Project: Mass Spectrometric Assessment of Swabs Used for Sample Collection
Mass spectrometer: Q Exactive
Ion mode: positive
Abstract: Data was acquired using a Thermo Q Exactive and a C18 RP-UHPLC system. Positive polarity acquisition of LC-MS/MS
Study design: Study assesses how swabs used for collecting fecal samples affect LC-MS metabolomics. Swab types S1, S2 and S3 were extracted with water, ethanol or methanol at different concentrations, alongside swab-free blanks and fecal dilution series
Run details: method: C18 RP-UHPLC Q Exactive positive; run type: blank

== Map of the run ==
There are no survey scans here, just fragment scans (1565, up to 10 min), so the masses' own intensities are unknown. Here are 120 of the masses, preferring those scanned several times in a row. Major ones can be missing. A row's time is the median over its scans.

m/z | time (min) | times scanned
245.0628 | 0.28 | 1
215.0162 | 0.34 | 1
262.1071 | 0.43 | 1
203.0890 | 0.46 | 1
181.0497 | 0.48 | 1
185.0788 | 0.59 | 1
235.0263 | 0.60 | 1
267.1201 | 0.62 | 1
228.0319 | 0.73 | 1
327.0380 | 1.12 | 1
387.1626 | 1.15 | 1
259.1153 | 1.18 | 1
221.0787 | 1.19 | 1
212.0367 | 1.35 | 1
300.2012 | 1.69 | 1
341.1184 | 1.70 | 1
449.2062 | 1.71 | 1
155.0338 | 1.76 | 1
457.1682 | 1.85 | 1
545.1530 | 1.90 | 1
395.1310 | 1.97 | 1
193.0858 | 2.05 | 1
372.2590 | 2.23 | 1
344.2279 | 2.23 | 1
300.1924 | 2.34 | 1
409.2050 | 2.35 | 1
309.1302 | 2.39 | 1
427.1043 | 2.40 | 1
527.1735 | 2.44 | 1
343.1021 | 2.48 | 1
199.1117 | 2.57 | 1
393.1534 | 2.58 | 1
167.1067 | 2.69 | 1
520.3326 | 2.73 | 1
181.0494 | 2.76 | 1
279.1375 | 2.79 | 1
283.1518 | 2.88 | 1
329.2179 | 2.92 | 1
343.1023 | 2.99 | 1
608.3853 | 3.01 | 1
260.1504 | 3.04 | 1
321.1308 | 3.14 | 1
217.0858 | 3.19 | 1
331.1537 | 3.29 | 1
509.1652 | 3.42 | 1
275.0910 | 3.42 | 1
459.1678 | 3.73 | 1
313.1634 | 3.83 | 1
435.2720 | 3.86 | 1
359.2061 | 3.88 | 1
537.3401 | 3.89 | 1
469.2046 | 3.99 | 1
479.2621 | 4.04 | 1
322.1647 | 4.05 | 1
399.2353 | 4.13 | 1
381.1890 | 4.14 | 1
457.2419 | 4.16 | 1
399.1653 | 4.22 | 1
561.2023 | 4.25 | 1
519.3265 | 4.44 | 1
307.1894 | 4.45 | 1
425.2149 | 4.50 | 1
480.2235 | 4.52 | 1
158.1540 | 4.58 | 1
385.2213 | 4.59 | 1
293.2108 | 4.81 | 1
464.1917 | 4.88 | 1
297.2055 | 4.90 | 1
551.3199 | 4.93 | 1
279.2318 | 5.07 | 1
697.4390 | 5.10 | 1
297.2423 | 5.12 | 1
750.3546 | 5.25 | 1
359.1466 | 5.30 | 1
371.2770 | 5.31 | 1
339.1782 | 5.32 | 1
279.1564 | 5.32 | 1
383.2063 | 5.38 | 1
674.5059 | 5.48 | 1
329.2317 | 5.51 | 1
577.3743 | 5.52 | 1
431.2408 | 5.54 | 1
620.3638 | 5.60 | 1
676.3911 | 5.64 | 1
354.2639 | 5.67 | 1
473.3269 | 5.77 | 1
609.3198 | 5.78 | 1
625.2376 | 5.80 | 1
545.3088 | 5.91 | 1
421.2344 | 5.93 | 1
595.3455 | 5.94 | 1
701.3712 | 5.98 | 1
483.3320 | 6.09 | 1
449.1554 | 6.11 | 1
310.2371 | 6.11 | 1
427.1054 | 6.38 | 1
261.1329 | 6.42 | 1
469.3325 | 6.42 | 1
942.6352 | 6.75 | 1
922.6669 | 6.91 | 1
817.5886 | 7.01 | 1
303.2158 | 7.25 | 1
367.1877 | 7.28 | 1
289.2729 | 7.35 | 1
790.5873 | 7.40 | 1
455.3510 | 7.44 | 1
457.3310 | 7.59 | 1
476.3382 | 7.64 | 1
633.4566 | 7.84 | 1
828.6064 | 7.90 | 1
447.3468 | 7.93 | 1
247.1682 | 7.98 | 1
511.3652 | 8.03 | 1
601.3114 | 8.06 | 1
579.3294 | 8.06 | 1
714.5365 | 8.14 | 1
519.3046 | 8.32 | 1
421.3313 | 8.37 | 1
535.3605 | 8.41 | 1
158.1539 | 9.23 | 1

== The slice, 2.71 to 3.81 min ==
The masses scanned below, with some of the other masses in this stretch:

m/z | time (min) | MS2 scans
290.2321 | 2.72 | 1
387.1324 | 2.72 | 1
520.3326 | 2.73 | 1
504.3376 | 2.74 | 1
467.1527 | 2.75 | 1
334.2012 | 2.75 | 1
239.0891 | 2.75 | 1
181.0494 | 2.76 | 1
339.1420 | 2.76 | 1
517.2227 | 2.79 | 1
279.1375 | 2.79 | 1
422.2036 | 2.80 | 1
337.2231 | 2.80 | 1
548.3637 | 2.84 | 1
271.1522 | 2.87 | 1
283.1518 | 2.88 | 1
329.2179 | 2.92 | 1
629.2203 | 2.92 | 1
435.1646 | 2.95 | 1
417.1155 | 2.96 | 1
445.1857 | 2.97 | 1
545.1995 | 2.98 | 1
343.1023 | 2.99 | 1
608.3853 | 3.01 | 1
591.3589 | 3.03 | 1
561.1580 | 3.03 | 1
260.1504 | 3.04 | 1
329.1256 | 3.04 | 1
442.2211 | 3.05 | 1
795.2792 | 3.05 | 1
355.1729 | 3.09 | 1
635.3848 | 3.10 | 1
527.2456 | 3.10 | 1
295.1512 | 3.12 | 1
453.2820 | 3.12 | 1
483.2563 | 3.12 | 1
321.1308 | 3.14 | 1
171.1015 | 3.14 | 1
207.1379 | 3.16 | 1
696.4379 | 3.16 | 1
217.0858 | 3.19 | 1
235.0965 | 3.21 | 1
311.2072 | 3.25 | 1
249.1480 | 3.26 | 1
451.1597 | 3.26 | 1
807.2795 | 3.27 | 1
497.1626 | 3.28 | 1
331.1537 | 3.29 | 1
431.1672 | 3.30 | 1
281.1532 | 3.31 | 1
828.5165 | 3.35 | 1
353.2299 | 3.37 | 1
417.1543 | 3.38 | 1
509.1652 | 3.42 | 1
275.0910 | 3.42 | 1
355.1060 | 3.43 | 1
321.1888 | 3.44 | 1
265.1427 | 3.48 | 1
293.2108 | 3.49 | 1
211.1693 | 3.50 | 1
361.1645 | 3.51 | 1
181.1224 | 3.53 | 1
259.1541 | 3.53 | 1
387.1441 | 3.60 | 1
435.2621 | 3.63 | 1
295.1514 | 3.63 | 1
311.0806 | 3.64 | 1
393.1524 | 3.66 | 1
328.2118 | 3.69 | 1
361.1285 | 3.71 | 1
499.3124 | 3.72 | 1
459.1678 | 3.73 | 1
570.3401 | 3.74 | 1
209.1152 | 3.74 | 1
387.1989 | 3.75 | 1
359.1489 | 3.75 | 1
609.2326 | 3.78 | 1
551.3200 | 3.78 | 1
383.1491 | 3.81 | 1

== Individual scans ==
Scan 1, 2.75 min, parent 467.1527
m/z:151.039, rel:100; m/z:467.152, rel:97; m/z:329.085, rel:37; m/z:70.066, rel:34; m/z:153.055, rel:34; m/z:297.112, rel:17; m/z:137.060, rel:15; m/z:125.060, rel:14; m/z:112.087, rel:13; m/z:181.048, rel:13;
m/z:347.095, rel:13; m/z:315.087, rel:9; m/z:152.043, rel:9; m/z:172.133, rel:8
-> By mass alone: 172.133 C9H18NO2+, 153.055 C8H9O3+, 125.060 C7H9O2+, 112.087 C5H10N3+, 70.066 C4H8N+. No formula scored well. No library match.

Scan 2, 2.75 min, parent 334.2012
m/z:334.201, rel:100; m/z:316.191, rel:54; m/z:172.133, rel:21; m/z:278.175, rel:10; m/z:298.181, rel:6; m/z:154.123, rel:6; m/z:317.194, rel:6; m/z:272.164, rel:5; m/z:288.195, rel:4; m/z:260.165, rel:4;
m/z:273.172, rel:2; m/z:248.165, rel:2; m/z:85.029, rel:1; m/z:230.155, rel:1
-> [M+H]+ of C19H27NO4; best candidate, uncertain: Drotebanol, COc1ccc2c(c1OC)C13CCN(C)C(C2)C1(O)CCC(O)C3.
Possible structures for C19H27NO4 [M+H]+ (probability): 0.60 Drotebanol, COc1ccc2c(c1OC)C13CCN(C)C(C2)C1(O)CCC(O)C3; 0.08 Methiosetin, CC(O)C1C(=O)C(=C(O)C2C(C)C=CC3CCCCC32)C(=O)N1C; 0.32 something else
Assigned peaks: 334.201: C19H28NO4+ precursor; 316.191: C19H26NO3+ (loss of H2O); 298.181: C19H24NO2+ (loss of 2 H2O); 288.195: C18H26NO2+ (loss of CH2O2); 278.175: C16H24NO3+ (loss of C3H4O); 272.164: C17H22NO2+ (loss of C2H6O2); 260.165: C16H22NO2+ (loss of C3H6O2); 172.133: C9H18NO2+; 154.123: C9H16NO+

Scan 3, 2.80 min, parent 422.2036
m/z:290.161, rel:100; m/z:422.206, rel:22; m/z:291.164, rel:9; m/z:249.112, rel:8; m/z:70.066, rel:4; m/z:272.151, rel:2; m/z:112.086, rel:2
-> Mass differences fit C5H8O4 to 290.161. No formula scored well. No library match.

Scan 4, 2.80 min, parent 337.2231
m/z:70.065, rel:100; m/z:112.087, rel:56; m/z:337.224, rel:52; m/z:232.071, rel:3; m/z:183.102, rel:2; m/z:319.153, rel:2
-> Ranked ion formulas (unconfirmed): C17H29N4O3+, score 0.68. If right, neutral C17H28N4O3, [M+H]+. If C17H29N4O3+: peaks explained: 112.087 C5H10N3+, 70.065 C4H8N+. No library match.

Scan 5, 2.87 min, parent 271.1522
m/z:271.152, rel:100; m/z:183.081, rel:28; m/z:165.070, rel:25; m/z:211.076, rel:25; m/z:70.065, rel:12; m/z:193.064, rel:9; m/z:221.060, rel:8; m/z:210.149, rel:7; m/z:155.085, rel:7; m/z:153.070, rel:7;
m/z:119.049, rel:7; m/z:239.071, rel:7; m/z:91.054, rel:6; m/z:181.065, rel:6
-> By mass alone: 155.085 C12H11+, 91.054 C7H7+, 70.065 C4H8N+. No formula scored well. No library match.

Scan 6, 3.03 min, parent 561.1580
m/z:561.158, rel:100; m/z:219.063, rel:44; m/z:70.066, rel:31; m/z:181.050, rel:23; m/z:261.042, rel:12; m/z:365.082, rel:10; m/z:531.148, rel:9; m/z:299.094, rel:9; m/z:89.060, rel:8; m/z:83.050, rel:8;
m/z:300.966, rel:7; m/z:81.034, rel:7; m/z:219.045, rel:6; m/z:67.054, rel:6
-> Mass differences fit CH2O to 531.148. By mass alone: 89.060 C4H9O2+, 83.050 C5H7O+, 81.034 C5H5O+, 70.066 C4H8N+, 67.054 C5H7+. No formula scored well. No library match.

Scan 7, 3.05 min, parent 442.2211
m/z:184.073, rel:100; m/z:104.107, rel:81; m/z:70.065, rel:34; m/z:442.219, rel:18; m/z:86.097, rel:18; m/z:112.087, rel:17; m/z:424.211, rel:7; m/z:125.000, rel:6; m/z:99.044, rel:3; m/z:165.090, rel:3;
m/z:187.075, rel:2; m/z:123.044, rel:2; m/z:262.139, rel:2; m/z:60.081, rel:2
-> C18H37NO9P+; most likely C18H36NO9P as [M+H]+. No structure assigned. Likely class: Glycerophospholipids.
Assigned peaks: 442.219: C18H37NO9P+ precursor; 424.211: C18H35NO8P+ (loss of H2O); 184.073: C5H15NO4P+; 125.000: C2H6O4P+; 104.107: C5H14NO+; 86.097: C5H12N+; 70.065: C4H8N+

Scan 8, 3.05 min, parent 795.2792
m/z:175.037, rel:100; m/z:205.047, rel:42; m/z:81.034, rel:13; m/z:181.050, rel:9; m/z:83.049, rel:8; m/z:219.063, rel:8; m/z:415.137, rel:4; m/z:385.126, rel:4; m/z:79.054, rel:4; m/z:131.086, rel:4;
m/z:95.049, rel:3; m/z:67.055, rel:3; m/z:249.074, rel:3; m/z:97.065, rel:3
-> By mass alone: 83.049 C5H7O+, 81.034 C5H5O+. No formula scored well. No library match.

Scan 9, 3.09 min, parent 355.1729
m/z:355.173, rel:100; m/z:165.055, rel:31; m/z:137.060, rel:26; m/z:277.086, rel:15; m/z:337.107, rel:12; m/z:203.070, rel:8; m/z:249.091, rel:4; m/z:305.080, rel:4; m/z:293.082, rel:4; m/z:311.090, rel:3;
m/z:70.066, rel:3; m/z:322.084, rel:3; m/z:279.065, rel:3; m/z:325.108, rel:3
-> By mass alone: 70.066 C4H8N+. No formula scored well. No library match.

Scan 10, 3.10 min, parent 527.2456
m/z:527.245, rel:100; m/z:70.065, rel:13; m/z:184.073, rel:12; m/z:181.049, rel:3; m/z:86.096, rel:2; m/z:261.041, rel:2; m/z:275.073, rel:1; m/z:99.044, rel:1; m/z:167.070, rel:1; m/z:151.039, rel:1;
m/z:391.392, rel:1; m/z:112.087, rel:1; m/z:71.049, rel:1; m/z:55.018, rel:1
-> By mass alone: 112.087 C5H10N3+, 99.044 C5H7O2+, 86.096 C5H12N+, 71.049 C4H7O+, 70.065 C4H8N+, 55.018 C3H3O+. No formula scored well. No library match.

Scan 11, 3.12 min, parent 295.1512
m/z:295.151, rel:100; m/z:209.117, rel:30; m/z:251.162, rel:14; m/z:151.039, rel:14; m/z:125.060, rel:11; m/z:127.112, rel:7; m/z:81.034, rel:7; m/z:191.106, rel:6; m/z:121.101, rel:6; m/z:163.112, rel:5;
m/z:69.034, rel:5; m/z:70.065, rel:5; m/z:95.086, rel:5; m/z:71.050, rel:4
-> Mass differences fit CO2 to 251.162. By mass alone: 127.112 C8H15O+, 125.060 C7H9O2+, 121.101 C9H13+, 95.086 C7H11+, 81.034 C5H5O+, 71.050 C4H7O+, 70.065 C4H8N+, 69.034 C4H5O+. No formula scored well. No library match.

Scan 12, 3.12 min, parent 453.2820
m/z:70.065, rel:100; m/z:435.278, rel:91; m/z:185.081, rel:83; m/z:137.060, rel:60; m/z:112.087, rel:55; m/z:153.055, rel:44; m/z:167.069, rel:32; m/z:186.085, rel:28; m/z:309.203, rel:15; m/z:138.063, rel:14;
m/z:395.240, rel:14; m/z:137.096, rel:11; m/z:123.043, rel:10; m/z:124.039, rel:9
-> By mass alone: 153.055 C8H9O3+, 137.096 C9H13O+, 124.039 C6H6NO2+, 112.087 C5H10N3+, 70.065 C4H8N+. No formula scored well. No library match.

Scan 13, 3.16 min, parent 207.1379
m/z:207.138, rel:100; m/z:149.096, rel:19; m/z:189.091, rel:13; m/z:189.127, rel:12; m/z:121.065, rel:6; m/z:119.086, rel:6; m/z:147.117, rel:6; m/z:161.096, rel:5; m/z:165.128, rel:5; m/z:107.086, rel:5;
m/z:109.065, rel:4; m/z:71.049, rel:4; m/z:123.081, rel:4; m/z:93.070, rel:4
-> C13H19O2+; most likely C13H18O2 as [M+H]+. No structure assigned.
Possible structures for C13H18O2 [M+H]+ (probability): 0.07 4-Oxo-b-ionone, CC(=O)C=CC1=C(C)C(=O)CCC1(C)C; 0.06 CC1=CCC2(O1)C(C)=CC(=O)CC2(C)C; 0.05 3,5,5-trimethyl-4-[(E)-3-oxobut-1-enyl]cyclohex-3-en-1-one, CC(=O)C=CC1=C(C)CC(=O)CC1(C)C; 0.82 something else
Assigned peaks: 207.138: C13H19O2+ precursor; 189.127: C13H17O+ (loss of H2O); 165.128: C11H17O+ (loss of C2H2O); 161.096: C11H13O+ (loss of C2H6O); 149.096: C10H13O+ (loss of C3H6O); 147.117: C11H15+ (loss of C2H4O2); 123.081: C8H11O+ (loss of C5H8O); 121.065: C8H9O+ (loss of C5H10O); 119.086: C9H11+ (loss of C4H8O2); 109.065: C7H9O+ (loss of C6H10O); 107.086: C8H11+; 93.070: C7H9+; 71.049: C4H7O+

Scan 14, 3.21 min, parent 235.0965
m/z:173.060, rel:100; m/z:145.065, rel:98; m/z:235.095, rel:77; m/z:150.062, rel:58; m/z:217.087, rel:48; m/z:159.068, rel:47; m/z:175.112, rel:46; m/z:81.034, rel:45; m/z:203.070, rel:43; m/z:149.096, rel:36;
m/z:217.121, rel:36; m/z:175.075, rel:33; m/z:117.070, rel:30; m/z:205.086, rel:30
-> Mass differences fit H2O to 217.087, CH4O to 203.070, C2H4O2 to 175.075, C3H2O3 to 149.096. By mass alone: 149.096 C10H13O+, 117.070 C9H9+, 81.034 C5H5O+. No formula scored well. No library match.

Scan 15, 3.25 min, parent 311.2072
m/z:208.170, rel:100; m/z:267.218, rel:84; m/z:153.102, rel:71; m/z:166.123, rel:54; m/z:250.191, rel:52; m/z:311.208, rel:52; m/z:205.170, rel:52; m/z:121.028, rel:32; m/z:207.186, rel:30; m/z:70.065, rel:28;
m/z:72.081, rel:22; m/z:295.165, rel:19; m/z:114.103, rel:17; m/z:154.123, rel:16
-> Mass differences fit CO2 to 267.218. Ranked ion formulas (unconfirmed): C15H27N4O3+, score 0.73. If C15H27N4O3+: fragment formulas: 267.218 C14H27N4O+, 250.191 C14H24N3O+, 208.170 C13H22NO+, 207.186 C13H23N2+, 205.170 C13H21N2+, 166.123 C10H16NO+, 154.123 C9H16NO+, 153.102 C8H13N2O+, 121.028 C7H5O2+, 114.103 C5H12N3+, 72.081 C4H10N+, 70.065 C4H8N+. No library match.

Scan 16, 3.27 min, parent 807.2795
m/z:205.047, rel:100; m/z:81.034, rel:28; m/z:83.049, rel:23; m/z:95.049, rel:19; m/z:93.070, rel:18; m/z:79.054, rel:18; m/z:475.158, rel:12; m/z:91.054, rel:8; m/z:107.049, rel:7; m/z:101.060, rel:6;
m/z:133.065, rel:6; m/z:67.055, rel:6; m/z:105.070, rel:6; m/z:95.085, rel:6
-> By mass alone: 107.049 C7H7O+, 105.070 C8H9+, 101.060 C5H9O2+, 95.085 C7H11+, 95.049 C6H7O+, 93.070 C7H9+, 91.054 C7H7+, 83.049 C5H7O+, 81.034 C5H5O+, 79.054 C6H7+, 67.055 C5H7+. No formula scored well. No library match.

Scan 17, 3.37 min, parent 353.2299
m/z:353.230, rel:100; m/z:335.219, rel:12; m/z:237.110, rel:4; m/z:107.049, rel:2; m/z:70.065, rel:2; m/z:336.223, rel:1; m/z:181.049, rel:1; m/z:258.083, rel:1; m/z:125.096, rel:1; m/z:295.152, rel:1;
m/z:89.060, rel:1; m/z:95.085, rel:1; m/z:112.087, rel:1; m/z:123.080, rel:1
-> Mass differences fit H2O to 335.219. By mass alone: 125.096 C8H13O+, 112.087 C5H10N3+, 107.049 C7H7O+, 95.085 C7H11+, 89.060 C4H9O2+, 70.065 C4H8N+. Ranked ion formulas (unconfirmed): C16H29N6O3+, score 0.17. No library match.

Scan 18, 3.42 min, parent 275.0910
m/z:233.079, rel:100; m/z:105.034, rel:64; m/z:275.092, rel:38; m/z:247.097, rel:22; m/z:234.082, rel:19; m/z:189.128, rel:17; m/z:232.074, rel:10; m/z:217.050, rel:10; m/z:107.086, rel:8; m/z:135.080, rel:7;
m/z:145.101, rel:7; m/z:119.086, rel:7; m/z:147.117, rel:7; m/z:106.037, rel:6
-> Ion formula C15H15O5+; adduct and structure open. A better scan would help confirm this.

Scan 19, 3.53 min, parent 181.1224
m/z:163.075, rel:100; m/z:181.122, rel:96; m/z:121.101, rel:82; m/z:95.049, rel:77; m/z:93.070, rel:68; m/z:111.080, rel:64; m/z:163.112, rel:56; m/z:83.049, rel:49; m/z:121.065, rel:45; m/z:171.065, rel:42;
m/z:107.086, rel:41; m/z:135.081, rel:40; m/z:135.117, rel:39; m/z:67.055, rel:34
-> Ion formula C11H17O2+; adduct and structure open.
Assigned peaks: 181.122: C11H17O2+ precursor; 163.112: C11H15O+ (loss of H2O); 135.117: C10H15+ (loss of CH2O2); 135.081: C9H11O+ (loss of C2H6O); 121.101: C9H13+ (loss of C2H4O2); 121.065: C8H9O+ (loss of C3H8O); 111.080: C7H11O+ (loss of C4H6O); 107.086: C8H11+ (loss of C3H6O2); 95.049: C6H7O+ (loss of C5H10O); 93.070: C7H9+ (loss of C4H8O2); 83.049: C5H7O+ (loss of C6H10O); 67.055: C5H7+

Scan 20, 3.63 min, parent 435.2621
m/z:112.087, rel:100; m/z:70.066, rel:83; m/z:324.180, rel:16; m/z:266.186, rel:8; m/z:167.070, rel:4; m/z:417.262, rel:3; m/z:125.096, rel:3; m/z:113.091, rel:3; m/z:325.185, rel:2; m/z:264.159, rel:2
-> By mass alone: 112.087 C5H10N3+, 70.066 C4H8N+. No formula scored well. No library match.

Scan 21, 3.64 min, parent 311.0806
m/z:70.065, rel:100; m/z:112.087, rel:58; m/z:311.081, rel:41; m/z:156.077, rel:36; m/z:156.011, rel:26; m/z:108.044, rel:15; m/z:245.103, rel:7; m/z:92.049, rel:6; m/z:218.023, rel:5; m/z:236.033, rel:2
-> Likely Sulfadimethoxine, COc1cc(NS(=O)(=O)c2ccc(N)cc2)nc(OC)n1 (C12H14N4O4S, [M+H]+). A better scan would help confirm this.
Possible structures for C12H14N4O4S [M+H]+ (probability): 0.74 Sulfadimethoxine, COc1cc(NS(=O)(=O)c2ccc(N)cc2)nc(OC)n1; 0.08 sulphamoprine, COc1cc(OC)nc(NS(=O)(=O)c2ccc(N)cc2)n1; 0.05 Sulfadoxine, COc1ncnc(NS(=O)(=O)c2ccc(N)cc2)c1OC; 0.13 something else
Assigned peaks: 311.081: C12H15N4O4S+ precursor; 245.103: C12H13N4O2+ (loss of H2O2S); 218.023: C6H8N3O4S+ from *S(=O)(=O)Nc1cc(OC)nc(OC)n1; 156.077: C6H10N3O2+ from *Nc1cc(OC)nc(OC)n1; 156.011: C6H6NO2S+ from *S(=O)(=O)c1ccc(N)cc1; 112.087: C5H10N3+; 108.044: C6H6NO+; 92.049: C6H6N+ from *c1ccc(N)cc1; 70.065: C4H8N+

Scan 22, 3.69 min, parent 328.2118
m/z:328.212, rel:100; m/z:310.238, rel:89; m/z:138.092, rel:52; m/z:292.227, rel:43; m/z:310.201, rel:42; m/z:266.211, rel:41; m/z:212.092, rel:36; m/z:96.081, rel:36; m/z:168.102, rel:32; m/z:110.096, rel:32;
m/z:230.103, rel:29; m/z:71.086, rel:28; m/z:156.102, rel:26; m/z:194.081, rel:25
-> Best ion formula, uncertain: C17H30NO5+. A better scan would help confirm this.
Assigned peaks: 328.212: C17H30NO5+ precursor; 310.201: C17H28NO4+ (loss of H2O); 266.211: C16H28NO2+ (loss of CH2O3); 230.103: C10H16NO5+ (loss of C7H14); 212.092: C10H14NO4+; 168.102: C9H14NO2+; 156.102: C8H14NO2+; 138.092: C8H12NO+; 110.096: C7H12N+; 96.081: C6H10N+; 71.086: C5H11+

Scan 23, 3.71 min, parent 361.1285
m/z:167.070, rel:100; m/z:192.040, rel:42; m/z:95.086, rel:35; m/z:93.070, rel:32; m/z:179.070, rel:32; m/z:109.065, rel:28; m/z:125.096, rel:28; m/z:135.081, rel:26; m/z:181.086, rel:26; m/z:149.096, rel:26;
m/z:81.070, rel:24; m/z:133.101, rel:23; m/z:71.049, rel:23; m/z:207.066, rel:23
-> By mass alone: 149.096 C10H13O+, 135.081 C9H11O+, 133.101 C10H13+, 109.065 C7H9O+, 95.086 C7H11+, 93.070 C7H9+, 81.070 C6H9+, 71.049 C4H7O+. Ranked ion formulas (unconfirmed): C20H17N4O3+, score 0.16. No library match.

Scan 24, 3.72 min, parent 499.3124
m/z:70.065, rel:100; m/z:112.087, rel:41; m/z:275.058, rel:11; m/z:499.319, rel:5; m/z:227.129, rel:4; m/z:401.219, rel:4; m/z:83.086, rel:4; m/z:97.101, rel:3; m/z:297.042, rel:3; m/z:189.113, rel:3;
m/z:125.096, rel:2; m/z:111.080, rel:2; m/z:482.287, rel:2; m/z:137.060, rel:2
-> Ranked ion formulas (unconfirmed): C24H43N4O7+, score 0.74. If right, neutral C24H42N4O7, [M+H]+. If C24H43N4O7+: fragment formulas: 112.087 C5H10N3+, 70.065 C4H8N+. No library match.

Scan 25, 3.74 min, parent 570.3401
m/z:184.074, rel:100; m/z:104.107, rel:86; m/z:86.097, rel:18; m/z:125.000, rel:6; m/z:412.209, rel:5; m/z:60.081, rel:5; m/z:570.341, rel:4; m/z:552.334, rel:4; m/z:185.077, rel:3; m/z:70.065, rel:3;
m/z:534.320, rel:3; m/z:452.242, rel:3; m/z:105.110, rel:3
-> A weak lead: LPC 18:1;O3, C26H52NO10P, [M+H]+.
Assigned peaks: 570.341: C26H53NO10P+ precursor; 412.209: C17H35NO8P+; 184.074: C5H15NO4P+; 125.000: C2H6O4P+; 104.107: C5H14NO+; 86.097: C5H12N+; 60.081: C3H10N+

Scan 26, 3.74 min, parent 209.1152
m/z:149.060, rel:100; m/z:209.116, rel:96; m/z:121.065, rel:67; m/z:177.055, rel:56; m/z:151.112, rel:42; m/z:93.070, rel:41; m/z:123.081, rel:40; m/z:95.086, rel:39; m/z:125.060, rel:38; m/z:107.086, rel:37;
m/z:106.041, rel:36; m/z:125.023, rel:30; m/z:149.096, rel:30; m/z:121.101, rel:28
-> Best ion formula, uncertain: C10H18NaO3+. This spectrum alone may not be enough to confirm it.
Assigned peaks: 209.116: C10H18NaO3+ precursor; 151.112: C10H15O+; 149.096: C10H13O+; 125.060: C7H9O2+; 123.081: C8H11O+; 121.101: C9H13+; 121.065: C8H9O+; 107.086: C8H11+; 95.086: C7H11+; 93.070: C7H9+

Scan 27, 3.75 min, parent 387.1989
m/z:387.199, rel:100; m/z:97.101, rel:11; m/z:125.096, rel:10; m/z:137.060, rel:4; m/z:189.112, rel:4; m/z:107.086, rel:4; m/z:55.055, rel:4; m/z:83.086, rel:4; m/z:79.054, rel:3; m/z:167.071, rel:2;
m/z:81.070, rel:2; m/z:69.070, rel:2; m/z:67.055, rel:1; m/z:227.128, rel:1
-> By mass alone: 167.071 C9H11O3+, 125.096 C8H13O+, 107.086 C8H11+, 97.101 C7H13+, 83.086 C6H11+, 81.070 C6H9+, 79.054 C6H7+, 69.070 C5H9+, 67.055 C5H7+, 55.055 C4H7+. No formula scored well. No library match.

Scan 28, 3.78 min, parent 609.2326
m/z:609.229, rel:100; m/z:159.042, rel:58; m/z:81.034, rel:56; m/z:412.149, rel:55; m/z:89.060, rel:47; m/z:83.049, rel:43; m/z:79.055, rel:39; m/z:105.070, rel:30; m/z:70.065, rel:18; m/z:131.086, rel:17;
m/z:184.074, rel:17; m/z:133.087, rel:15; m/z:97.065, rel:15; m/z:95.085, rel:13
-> By mass alone: 133.087 C6H13O3+, 131.086 C10H11+, 105.070 C8H9+, 97.065 C6H9O+, 95.085 C7H11+, 89.060 C4H9O2+, 83.049 C5H7O+, 81.034 C5H5O+, 79.055 C6H7+, 70.065 C4H8N+. No formula scored well. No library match.

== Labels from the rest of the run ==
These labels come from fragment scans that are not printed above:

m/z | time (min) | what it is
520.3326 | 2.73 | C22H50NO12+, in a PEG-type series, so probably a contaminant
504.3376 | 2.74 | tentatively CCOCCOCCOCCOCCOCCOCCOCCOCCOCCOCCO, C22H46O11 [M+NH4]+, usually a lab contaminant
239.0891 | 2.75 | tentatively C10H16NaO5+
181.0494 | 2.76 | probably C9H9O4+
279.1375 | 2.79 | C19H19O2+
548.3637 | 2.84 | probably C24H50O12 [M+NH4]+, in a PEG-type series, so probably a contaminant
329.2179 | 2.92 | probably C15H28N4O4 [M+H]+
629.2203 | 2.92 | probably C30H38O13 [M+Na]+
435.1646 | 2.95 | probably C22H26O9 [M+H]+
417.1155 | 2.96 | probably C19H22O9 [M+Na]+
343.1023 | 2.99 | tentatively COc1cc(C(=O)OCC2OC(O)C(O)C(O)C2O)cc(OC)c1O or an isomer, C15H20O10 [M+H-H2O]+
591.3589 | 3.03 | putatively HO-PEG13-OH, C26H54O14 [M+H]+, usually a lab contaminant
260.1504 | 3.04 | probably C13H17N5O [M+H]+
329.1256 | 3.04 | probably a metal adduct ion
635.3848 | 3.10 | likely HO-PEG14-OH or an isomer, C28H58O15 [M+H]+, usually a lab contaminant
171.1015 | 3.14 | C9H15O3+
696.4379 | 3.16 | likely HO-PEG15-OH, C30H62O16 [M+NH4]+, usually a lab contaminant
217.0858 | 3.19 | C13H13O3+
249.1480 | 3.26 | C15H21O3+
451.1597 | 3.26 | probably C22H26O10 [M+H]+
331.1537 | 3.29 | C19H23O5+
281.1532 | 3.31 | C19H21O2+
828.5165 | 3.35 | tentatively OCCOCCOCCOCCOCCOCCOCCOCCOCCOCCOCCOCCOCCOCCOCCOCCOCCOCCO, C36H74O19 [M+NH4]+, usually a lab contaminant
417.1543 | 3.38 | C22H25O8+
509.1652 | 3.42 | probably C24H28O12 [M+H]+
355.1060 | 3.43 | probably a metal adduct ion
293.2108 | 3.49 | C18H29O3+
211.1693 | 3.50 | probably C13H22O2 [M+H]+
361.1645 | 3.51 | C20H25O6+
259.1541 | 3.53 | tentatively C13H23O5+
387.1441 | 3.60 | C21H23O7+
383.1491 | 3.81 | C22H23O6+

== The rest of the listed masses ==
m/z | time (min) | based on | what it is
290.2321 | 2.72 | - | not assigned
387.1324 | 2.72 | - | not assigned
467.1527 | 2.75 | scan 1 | not assigned
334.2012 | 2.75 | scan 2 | tentatively Drotebanol, C19H27NO4 [M+H]+
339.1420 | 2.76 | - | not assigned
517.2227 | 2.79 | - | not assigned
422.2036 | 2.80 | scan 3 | not assigned
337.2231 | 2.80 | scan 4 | not assigned
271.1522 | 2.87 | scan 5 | not assigned
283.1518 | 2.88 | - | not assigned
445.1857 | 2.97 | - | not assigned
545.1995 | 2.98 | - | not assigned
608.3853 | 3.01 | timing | probably [M+NH4]+ of the molecule that gives 591.3589 (putatively HO-PEG13-OH), usually a lab contaminant
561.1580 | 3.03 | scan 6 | not assigned
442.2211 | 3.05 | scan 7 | probably C18H36NO9P [M+H]+
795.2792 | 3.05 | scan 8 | not assigned
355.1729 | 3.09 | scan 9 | not assigned
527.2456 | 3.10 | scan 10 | not assigned
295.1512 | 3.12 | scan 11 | not assigned
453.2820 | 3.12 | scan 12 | not assigned
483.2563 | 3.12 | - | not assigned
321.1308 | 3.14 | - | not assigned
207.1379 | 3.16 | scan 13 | probably C13H18O2 [M+H]+
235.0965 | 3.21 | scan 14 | not assigned
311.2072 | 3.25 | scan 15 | not assigned
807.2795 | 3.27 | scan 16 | not assigned
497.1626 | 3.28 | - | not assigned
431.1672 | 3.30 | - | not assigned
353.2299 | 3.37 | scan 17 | not assigned
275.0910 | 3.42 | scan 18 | probably C15H15O5+
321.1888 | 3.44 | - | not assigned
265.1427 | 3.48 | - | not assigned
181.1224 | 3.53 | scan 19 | C11H17O2+
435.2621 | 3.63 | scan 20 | not assigned
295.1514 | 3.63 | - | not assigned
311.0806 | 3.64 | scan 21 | likely Sulfadimethoxine, C12H14N4O4S [M+H]+, often an added standard
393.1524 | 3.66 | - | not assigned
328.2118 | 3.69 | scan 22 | tentatively C17H30NO5+
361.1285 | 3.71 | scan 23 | not assigned
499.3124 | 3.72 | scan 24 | not assigned
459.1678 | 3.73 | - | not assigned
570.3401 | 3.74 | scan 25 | tentatively LPC 18:1;O3, C26H52NO10P [M+H]+
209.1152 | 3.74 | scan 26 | tentatively C10H18NaO3+
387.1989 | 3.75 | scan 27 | not assigned
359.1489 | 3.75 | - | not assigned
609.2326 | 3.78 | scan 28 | not assigned
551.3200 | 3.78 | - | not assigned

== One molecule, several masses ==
- At 3.03 min, 2 masses probably come from one molecule, putatively HO-PEG13-OH (C26H54O14), usually a lab contaminant: 591.3589 [M+H]+ and 608.3853 [M+NH4]+.